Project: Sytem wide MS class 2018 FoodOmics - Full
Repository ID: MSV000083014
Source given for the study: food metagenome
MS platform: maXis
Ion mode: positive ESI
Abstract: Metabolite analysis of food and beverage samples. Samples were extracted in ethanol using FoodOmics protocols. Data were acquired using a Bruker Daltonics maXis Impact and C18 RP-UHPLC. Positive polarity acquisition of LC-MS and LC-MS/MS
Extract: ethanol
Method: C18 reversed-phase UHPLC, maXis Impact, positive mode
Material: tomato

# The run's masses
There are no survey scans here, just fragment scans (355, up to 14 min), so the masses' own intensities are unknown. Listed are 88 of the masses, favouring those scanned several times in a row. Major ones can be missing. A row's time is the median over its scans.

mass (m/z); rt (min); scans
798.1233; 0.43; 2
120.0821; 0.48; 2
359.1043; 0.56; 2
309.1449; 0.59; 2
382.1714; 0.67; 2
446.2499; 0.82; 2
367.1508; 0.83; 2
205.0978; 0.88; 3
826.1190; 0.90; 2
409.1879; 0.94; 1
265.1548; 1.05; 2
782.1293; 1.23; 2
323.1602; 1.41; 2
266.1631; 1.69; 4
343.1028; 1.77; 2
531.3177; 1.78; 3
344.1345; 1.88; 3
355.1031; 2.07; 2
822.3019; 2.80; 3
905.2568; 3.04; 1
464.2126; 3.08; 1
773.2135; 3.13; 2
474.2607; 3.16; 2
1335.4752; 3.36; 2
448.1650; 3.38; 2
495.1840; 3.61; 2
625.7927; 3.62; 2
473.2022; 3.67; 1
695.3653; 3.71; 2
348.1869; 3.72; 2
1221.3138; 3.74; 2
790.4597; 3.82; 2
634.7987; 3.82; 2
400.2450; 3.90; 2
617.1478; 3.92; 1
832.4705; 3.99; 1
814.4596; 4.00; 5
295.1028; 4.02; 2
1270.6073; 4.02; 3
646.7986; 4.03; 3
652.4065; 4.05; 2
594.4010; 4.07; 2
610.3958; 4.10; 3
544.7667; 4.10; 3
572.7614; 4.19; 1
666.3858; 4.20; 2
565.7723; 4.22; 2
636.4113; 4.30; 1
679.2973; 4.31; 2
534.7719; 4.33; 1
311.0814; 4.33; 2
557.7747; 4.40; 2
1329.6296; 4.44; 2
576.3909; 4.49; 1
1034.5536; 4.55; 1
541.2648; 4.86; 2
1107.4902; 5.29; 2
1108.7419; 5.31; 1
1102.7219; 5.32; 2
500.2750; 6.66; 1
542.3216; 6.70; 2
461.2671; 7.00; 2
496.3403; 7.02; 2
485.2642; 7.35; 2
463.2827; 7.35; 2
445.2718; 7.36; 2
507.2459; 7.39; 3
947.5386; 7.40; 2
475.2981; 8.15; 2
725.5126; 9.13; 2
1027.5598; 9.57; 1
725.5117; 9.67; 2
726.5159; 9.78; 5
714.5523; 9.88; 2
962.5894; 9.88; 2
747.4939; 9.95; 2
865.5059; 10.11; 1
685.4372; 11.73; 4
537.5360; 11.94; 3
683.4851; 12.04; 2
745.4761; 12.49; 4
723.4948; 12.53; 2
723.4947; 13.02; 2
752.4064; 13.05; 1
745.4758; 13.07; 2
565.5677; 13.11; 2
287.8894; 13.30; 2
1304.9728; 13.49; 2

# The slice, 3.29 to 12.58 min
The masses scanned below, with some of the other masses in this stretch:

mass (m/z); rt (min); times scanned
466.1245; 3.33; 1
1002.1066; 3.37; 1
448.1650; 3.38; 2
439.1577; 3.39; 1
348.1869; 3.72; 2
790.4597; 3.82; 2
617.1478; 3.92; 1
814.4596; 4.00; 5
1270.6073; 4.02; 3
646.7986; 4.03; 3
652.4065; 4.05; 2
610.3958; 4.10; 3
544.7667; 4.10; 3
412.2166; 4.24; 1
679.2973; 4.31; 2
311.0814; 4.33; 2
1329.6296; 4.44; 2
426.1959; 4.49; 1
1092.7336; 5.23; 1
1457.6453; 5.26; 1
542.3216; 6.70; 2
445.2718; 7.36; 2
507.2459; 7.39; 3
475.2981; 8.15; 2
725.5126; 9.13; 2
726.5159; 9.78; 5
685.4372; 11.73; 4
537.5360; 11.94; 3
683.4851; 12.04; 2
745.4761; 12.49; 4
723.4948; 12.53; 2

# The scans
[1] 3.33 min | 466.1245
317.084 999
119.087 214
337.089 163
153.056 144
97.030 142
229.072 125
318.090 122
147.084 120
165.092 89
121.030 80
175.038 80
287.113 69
Low-mass fragments fit 153.056 C8H9O3+, 119.087 C9H11+, 97.030 C5H5O2+. No formula scored well. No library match.

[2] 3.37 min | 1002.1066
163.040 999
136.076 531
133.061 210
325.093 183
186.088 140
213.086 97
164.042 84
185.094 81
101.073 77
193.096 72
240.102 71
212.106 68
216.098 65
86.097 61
Low-mass fragments fit 86.097 C5H12N+. No formula scored well. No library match.

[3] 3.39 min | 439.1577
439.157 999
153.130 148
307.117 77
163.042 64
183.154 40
Composition C19H28NaO10+; not identified further. Another ion of the same compound would help confirm this.

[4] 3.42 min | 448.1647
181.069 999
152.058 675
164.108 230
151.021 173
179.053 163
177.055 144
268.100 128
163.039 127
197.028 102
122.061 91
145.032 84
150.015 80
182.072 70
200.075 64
Mass differences fit C6H12O6 to 268.100. No formula scored well. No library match.

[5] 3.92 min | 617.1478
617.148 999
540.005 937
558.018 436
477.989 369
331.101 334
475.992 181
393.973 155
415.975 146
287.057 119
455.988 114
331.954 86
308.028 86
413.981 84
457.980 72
Composition C27H30NaO15+; not identified further. Much of the strong signal is not assigned to this ion.

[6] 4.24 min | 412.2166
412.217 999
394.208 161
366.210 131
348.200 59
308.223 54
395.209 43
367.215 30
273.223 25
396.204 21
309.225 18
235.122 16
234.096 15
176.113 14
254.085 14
C21H34NO5S+; most likely C21H33NO5S as [M+H]+. No structure assigned. (p = 0.75).
Annotated peaks:
- 412.217 C21H34NO5S+ precursor
- 394.208 C21H32NO4S+ (loss of H2O)
- 366.210 C20H32NO3S+ (loss of CH2O2)
- 348.200 C20H30NO2S+ (loss of CH2O2 + H2O)
- 308.223 C18H30NO3+
- 273.223 C19H29O+
- 254.085 C12H16NO3S+
- 234.096 C13H16NOS+
- 176.113 C8H18NOS+

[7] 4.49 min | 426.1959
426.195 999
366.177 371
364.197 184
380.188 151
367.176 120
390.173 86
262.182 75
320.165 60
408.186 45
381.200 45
Mass differences fit H2O to 408.186, C2H4O2 to 366.177. No formula scored well. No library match.

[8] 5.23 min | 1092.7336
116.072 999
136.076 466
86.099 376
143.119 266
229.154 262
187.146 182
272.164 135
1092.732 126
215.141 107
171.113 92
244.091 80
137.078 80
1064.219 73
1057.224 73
Low-mass fragments fit 116.072 C5H10NO2+. No formula scored well. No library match.

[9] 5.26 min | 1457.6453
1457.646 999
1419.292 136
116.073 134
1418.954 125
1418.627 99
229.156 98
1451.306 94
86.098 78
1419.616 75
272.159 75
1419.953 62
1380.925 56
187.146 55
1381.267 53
Low-mass fragments fit 86.098 C5H12N+. Commonly read as 86.098 (leucine or isoleucine immonium), though other structures fit. No formula scored well. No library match.

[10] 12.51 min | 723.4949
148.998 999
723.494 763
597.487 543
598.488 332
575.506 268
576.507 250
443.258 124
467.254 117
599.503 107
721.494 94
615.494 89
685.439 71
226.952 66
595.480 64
[M+Na]+ of C39H73O8P; a weak lead is CCCCCC=CCC=CCCCCCCCC(=O)OCC(COP(=O)(O)OCC)OC(=O)CCCCCCCCCCCCCCC or something close to it. (p = 0.53).
Annotated peaks:
- 723.494 C39H73NaO8P+ precursor
- 615.494 C37H69NaO3P+
- 599.503 C37H68NaO4+
- 467.254 C23H41NaO6P+
- 148.998 C2H7NaO4P+

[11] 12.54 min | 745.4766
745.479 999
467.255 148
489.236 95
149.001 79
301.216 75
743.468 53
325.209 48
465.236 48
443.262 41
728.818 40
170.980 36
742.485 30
Comes out with scan 10, and the two masses fit one molecule, C39H73O8P, as [M+Na]+ there and [M+2Na-H]+ here. From this scan alone: Formula candidates: C38H70N2O10P+ 0.08. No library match.

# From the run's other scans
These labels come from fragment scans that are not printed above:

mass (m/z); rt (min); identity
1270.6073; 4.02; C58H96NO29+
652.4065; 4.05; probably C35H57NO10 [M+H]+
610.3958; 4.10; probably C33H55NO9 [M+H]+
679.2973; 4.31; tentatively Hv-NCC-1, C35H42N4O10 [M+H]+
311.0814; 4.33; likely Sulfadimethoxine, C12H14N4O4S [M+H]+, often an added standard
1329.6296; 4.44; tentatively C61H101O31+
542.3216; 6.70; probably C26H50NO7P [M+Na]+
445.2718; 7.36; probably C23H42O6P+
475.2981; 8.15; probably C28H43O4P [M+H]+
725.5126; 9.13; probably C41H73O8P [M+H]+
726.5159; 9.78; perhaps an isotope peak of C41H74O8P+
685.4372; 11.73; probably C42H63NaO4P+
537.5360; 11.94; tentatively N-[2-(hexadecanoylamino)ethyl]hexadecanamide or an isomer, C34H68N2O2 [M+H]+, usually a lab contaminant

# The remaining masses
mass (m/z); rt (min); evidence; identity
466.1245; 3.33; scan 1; no label
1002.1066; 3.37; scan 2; no label
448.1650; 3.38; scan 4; no label
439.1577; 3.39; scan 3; probably C19H28NaO10+
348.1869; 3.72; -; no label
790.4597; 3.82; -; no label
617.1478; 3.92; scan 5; probably C27H30NaO15+ (the spectrum may be mixed)
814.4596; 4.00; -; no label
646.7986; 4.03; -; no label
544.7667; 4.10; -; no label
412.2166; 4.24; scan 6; probably C21H33NO5S [M+H]+
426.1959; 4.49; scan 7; no label
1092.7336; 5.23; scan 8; no label
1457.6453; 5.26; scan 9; no label
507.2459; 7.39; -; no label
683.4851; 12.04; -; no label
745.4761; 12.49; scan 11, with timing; probably [M+2Na-H]+ of the molecule that gives 723.4948 (C39H73O8P)
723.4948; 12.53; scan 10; tentatively CCCCCC=CCC=CCCCCCCCC(=O)OCC(COP(=O)(O)OCC)OC(=O)CCCCCCCCCCCCCCC or an isomer, C39H73O8P [M+Na]+

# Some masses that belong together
- At 12.53 min, 2 masses probably come from one molecule, tentatively CCCCCC=CCC=CCCCCCCCC(=O)OCC(COP(=O)(O)OCC)OC(=O)CCCCCCCCCCCCCCC or an isomer (C39H73O8P): 723.4948 [M+Na]+ and 745.4761 [M+2Na-H]+.